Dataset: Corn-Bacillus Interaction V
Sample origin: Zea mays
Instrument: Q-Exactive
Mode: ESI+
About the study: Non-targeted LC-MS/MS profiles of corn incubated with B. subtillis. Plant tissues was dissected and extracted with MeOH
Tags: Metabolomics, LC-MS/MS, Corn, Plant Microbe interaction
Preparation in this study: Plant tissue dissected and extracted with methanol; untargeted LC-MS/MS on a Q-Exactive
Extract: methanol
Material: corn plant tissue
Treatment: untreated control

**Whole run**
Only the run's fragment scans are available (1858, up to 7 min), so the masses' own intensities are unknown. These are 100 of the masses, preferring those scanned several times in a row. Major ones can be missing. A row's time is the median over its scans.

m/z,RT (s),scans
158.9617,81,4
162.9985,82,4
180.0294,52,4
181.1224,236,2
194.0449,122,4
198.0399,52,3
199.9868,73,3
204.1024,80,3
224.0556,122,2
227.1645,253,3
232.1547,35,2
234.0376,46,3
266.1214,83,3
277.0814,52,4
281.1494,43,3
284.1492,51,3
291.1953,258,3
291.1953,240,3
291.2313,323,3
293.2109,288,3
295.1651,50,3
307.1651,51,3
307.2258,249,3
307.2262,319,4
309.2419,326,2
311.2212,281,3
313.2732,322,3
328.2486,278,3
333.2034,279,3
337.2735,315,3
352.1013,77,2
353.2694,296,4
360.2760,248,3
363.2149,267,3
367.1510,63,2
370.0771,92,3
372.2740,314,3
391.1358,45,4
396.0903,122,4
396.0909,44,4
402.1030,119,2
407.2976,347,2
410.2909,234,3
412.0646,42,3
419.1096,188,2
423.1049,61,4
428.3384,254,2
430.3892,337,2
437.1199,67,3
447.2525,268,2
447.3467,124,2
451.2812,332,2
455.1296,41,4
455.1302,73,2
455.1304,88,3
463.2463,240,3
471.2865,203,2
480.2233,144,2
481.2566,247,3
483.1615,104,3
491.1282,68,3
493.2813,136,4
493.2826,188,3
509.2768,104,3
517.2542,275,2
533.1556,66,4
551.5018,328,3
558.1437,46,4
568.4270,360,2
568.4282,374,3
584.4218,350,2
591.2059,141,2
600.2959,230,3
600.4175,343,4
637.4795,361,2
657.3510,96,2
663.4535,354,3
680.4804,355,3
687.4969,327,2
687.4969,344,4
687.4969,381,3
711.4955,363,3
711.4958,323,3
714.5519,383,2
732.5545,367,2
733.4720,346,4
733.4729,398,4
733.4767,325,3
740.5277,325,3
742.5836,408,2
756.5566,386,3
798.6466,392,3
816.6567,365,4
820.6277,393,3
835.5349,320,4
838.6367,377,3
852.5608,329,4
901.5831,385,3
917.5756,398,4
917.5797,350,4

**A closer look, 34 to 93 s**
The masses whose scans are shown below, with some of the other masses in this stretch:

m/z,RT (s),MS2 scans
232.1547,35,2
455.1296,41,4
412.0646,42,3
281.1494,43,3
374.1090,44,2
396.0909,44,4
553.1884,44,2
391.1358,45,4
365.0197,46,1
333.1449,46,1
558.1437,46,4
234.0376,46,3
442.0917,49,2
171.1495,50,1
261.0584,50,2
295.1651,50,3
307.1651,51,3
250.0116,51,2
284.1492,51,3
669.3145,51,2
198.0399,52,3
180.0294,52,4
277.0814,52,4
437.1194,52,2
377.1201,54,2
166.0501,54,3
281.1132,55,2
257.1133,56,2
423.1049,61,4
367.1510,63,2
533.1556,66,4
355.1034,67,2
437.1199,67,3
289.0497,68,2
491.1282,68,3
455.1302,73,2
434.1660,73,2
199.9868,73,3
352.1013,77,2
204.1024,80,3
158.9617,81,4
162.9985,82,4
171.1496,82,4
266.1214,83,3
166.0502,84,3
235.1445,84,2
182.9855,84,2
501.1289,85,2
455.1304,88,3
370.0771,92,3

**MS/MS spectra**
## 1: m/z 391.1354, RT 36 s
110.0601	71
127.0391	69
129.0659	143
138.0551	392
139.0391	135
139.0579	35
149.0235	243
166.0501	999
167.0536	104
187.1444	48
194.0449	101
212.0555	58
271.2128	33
Tentatively DIMBOA + O-Hex, COc1ccc2c(c1)OC(OC1OC(CO)C(O)C(O)C1O)C(=O)N2O or a related isomer (C15H19NO10, [M+NH4]+). Estimated probability 0.69.
Peak assignments:
- 212.0555: C9H10NO5+
- 194.0449: C9H8NO4+
- 187.1444: C9H19N2O2+
- 166.0501: C8H8NO3+
- 149.0235: C8H5O3+
- 139.0391: C7H7O3+
- 138.0551: C7H8NO2+
- 129.0659: C5H9N2O2+
- 127.0391: C6H7O3+
- 110.0601: C6H8NO+

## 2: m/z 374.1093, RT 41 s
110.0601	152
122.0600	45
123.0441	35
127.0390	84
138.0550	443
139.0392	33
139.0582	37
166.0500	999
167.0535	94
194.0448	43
Elutes with scan 1, and together they fit one molecule, C15H19NO10, as [M+NH4]+ there and [M+H]+ here. [M+H]+ of C15H19NO10; probably DIMBOA + O-Hex, COc1ccc2c(c1)OC(OC1OC(CO)C(O)C(O)C1O)C(=O)N2O or a near isomer. Estimated probability 0.72.
Peak assignments:
- 194.0448: C9H8NO4+
- 166.0500: C8H8NO3+
- 138.0550: C7H8NO2+
- 127.0390: C6H7O3+
- 122.0600: C7H8NO+
- 110.0601: C6H8NO+

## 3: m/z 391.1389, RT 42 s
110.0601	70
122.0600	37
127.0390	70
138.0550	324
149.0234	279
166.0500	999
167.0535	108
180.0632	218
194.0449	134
Comes out with scan 2, and the two masses fit one molecule, C15H19NO10, as [M+H]+ there and [M+NH4]+ here. Without that clue: Ion formula probably C20H23O8+. The call may need more than this one scan. Some main peaks are unassigned, so the spectrum may be mixed.

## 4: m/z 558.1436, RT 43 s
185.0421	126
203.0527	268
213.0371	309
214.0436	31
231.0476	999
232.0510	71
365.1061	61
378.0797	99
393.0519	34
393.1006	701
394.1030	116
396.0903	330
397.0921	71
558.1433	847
Ion C21H29NNaO15+, likely [M+Na]+ of C21H29NO15; structure open. Estimated probability 0.78.
Peak assignments:
- 558.1433: C21H29NNaO15+ (precursor)
- 396.0903: C15H19NNaO10+
- 378.0797: C15H17NNaO9+
- 231.0476: C7H12NaO7+
- 213.0371: C7H10NaO6+
- 203.0527: C6H12NaO6+
- 185.0421: C6H10NaO5+

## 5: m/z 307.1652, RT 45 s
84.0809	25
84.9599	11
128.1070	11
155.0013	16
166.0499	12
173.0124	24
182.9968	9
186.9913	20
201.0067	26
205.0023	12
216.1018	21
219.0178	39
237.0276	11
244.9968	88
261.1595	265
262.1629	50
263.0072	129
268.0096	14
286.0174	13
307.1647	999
Reads as calcium adduct ion (CaC10H27N4O4+). Estimated probability 0.60.

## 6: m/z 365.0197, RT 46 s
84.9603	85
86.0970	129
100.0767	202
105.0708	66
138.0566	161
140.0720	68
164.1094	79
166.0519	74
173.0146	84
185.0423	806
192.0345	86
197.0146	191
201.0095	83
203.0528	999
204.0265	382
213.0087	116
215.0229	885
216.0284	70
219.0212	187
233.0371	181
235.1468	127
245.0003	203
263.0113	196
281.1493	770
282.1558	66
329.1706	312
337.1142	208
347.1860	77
Low-mass fragments fit 105.0708 C8H9+, 100.0767 C5H10NO+, 86.0970 C5H12N+. Tentative formulas, best first: C12H14ClN2O7S+, score 0.11.

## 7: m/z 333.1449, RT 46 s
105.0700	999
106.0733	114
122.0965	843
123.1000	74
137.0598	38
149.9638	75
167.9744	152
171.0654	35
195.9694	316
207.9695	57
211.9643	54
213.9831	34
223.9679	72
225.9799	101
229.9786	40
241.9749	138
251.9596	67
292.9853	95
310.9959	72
Low-mass fragments fit 122.0965 C8H12N+, 105.0700 C8H9+.

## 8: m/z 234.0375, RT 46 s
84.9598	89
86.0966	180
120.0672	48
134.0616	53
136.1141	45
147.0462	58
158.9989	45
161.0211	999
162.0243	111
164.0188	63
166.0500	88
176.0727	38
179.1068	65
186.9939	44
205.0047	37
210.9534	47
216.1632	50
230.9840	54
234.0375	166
[M+Na]+ of C9H9NO5; best candidate, uncertain: DIMBOA, COc1ccc2c(c1)OC(O)C(=O)N2O. This ion alone may not settle the call. Estimated probability 0.70.
Peak assignments:
- 234.0375: C9H9NNaO5+ (precursor)
- 166.0500: C8H8NO3+ (CHNaO2 lost)
- 161.0211: C7H6NaO3+ (C2H3NO2 lost)

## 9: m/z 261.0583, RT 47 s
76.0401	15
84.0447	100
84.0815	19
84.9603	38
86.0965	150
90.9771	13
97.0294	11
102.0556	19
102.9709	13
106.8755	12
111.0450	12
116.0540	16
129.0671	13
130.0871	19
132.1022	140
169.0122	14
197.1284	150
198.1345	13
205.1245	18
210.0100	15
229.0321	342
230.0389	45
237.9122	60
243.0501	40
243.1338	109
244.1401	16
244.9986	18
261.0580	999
Losses from the precursor: CH4O to 229.0321. Low-mass fragments fit 102.0556 C4H8NO2+, 84.0447 C4H6NO+. Commonly read as 84.0447 (glutamate or glutamine fragment), though other structures fit.

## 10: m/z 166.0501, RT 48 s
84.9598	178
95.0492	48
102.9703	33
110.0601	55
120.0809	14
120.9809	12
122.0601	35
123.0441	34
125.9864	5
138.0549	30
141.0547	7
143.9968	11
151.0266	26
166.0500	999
Ion formula probably C8H8NO3+. Possibly formed in the source. Estimated probability 0.89.
Peak assignments:
- 166.0500: C8H8NO3+ (precursor)
- 151.0266: C7H5NO3+•
- 138.0549: C7H8NO2+ (CO lost)
- 123.0441: C7H7O2+ (HNCO lost)
- 122.0601: C7H8NO+ (CO2 lost)
- 110.0601: C6H8NO+ (C2O2 lost)
- 95.0492: C6H7O+ (C2HNO2 lost)

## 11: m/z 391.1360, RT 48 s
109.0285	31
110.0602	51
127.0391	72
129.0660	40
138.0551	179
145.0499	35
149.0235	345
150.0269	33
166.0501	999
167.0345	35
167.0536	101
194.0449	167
Appears at about the same time as scan 2, and together they fit one molecule, C15H19NO10, as [M+H]+ there and [M+NH4]+ here. [M+NH4]+ of C15H19NO10; probably DIMBOA + O-Hex, COc1ccc2c(c1)OC(OC1OC(CO)C(O)C(O)C1O)C(=O)N2O or a near isomer. Estimated probability 0.71.
Peak assignments:
- 194.0449: C9H8NO4+
- 166.0501: C8H8NO3+
- 149.0235: C8H5O3+
- 138.0551: C7H8NO2+
- 127.0391: C6H7O3+
- 110.0602: C6H8NO+

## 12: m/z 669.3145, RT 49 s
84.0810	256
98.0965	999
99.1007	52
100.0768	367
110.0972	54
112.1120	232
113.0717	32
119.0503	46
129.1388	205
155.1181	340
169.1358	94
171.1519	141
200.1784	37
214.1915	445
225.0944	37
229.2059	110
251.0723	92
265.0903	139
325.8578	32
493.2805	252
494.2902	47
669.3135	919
Ion C34H45N4O10+, likely [M+H]+ of C34H44N4O10; structure open. Estimated probability 0.75.
Peak assignments:
- 669.3135: C34H45N4O10+ (precursor)
- 494.2902: C30H40NO5+
- 214.1915: C11H24N3O+
- 155.1181: C8H15N2O+
- 129.1388: C7H17N2+
- 112.1120: C7H14N+
- 110.0972: C7H12N+
- 98.0965: C6H12N+
- 84.0810: C5H10N+

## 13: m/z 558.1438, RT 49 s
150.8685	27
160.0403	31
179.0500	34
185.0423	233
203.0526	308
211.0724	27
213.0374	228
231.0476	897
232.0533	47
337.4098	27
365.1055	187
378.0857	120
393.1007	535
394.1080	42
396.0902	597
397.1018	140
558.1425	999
Ion C21H29NNaO15+, likely [M+Na]+ of C21H29NO15; structure open. Estimated probability 0.78.
Peak assignments:
- 558.1425: C21H29NNaO15+ (precursor)
- 397.1018: C17H19NO10+•
- 396.0902: C15H19NNaO10+
- 365.1055: C12H22NaO11+
- 231.0476: C7H12NaO7+
- 213.0374: C7H10NaO6+
- 203.0526: C6H12NaO6+
- 185.0423: C6H10NaO5+

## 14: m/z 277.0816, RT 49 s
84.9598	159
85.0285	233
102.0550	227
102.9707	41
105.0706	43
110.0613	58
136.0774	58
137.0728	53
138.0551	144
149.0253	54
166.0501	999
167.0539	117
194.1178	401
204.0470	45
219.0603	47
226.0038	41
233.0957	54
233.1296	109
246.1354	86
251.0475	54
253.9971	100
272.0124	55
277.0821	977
Low-mass fragments fit 102.0550 C4H8NO2+, 85.0285 C4H5O2+.

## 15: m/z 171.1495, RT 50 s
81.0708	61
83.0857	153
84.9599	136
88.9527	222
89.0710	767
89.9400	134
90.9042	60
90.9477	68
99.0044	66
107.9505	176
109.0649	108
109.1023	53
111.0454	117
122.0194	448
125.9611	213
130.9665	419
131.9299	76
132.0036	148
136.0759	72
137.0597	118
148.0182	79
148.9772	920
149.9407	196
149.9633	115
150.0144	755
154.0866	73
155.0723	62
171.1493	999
Ion formula probably C9H19N2O+. This scan alone may not settle the call. Some main peaks are unassigned, so the spectrum may be mixed.

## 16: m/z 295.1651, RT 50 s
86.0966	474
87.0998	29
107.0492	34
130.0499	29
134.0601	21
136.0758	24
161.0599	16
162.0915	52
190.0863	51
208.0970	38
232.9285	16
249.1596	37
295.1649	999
Ion formula probably C15H23N2O4+. Estimated probability 0.64. Likely class: Carboxylic acids and derivatives.
Ranked candidates for C15H22N2O4 [M+H]+:
- H-Leu-Tyr-OH, CC(C)CC(N)C(=O)NC(Cc1ccc(O)cc1)C(=O)O: 0.15
- Ile-Tyr, CCC(C)C(N)C(=O)NC(Cc1ccc(O)cc1)C(=O)O: 0.05
- not listed: 0.80
Peak assignments:
- 295.1649: C15H23N2O4+ (precursor)
- 249.1596: C14H21N2O2+ (CH2O2 lost)
- 208.0970: C11H14NO3+ (C4H9NO lost)
- 190.0863: C11H12NO2+
- 162.0915: C10H12NO+
- 136.0758: C8H10NO+
- 134.0601: C8H8NO+
- 130.0499: C5H8NO3+
- 107.0492: C7H7O+
- 86.0966: C5H12N+

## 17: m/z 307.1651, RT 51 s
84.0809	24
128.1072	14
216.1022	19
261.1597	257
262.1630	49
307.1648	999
Ion formula probably C16H23N2O4+. This scan alone may not settle the call. Estimated probability 0.80.
Peak assignments:
- 307.1648: C16H23N2O4+ (precursor)
- 261.1597: C15H21N2O2+ (CH2O2 lost)
- 216.1022: C13H14NO2+ (C3H9NO2 lost)
- 128.1072: C7H14NO+
- 84.0809: C5H10N+

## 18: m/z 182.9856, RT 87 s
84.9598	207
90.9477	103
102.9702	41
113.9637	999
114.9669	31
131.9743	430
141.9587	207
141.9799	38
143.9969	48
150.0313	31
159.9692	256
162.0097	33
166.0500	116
Likely inorganic or metal-containing ion. Estimated probability 0.80.

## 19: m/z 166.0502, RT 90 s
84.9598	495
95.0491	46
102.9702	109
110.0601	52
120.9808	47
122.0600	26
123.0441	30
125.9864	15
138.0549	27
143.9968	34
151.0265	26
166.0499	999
Reads as calcium adduct ion (CaC2H12N3O3+). Estimated probability 0.59.

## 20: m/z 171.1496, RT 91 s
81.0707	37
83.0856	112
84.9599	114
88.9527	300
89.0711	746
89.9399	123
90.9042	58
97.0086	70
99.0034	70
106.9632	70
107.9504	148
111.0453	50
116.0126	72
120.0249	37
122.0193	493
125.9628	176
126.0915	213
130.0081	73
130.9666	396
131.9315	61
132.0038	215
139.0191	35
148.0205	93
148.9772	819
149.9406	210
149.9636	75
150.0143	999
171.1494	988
Composition C9H19N2O+; not identified further. Possibly formed in the source. Some main peaks are unassigned, so the spectrum may be mixed.

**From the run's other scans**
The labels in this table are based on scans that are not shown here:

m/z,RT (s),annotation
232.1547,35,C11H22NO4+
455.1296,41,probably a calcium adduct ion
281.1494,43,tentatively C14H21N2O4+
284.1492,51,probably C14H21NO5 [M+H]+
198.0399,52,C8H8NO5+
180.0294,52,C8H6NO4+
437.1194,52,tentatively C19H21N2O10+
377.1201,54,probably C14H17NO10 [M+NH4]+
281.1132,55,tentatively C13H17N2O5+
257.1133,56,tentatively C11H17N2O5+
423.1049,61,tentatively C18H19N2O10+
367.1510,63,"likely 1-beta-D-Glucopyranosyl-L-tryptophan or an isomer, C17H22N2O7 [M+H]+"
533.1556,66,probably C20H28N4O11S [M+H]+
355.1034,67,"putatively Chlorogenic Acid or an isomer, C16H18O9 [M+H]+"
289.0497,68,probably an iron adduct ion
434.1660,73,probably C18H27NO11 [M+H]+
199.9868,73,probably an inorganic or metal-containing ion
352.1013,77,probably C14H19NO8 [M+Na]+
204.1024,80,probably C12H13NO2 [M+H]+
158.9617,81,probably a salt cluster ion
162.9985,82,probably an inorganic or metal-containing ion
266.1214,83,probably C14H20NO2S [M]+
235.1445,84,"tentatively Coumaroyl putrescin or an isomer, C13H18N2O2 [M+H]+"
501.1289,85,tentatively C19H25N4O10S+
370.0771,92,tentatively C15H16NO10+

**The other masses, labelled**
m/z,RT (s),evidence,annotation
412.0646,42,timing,probably [M+K]+ of the molecule that gives 374.1090 (likely DIMBOA + O-Hex or an isomer)
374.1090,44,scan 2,"likely DIMBOA + O-Hex or an isomer, C15H19NO10 [M+H]+"
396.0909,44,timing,probably [M+Na]+ of the molecule that gives 374.1090 (likely DIMBOA + O-Hex or an isomer)
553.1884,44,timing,probably [M+NH4]+ of the molecule that gives 558.1437 (C21H29NO15)
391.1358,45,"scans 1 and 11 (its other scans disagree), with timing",probably [M+NH4]+ of the molecule that gives 374.1090 (likely DIMBOA + O-Hex or an isomer)
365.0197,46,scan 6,unknown
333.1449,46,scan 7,unknown
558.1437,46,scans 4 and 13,probably C21H29NO15 [M+Na]+
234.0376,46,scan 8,"tentatively DIMBOA, C9H9NO5 [M+Na]+"
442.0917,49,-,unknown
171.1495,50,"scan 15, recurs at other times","tentatively C9H19N2O+ (the spectrum may be mixed) (perhaps background, or a peak's tail)"
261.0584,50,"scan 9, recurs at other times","unknown (perhaps background, or a peak's tail)"
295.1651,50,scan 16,tentatively C15H23N2O4+
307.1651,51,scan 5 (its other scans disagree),probably a calcium adduct ion
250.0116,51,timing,probably [M+K]+ of the molecule that gives 234.0376 (tentatively DIMBOA)
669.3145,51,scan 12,probably C34H44N4O10 [M+H]+
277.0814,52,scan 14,unknown
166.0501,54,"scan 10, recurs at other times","tentatively C8H8NO3+ (perhaps background, or a peak's tail)"
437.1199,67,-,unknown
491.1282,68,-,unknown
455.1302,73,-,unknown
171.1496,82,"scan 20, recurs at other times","probably C9H19N2O+ (the spectrum may be mixed) (perhaps background, or a peak's tail)"
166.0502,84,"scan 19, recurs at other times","probably a calcium adduct ion (perhaps background, or a peak's tail)"
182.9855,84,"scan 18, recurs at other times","probably an inorganic or metal-containing ion (perhaps background, or a peak's tail)"
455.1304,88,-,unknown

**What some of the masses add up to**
- At 44 s, 4 masses probably come from one molecule, likely DIMBOA + O-Hex or an isomer (C15H19NO10): 374.1090 [M+H]+, 396.0909 [M+Na]+, 391.1358 [M+NH4]+ and 412.0646 [M+K]+.
- At 46 s, 2 masses probably come from one molecule, C21H29NO15: 558.1437 [M+Na]+ and 553.1884 [M+NH4]+.
- At 46 s, 2 masses probably come from one molecule, tentatively DIMBOA (C9H9NO5): 234.0376 [M+Na]+ and 250.0116 [M+K]+.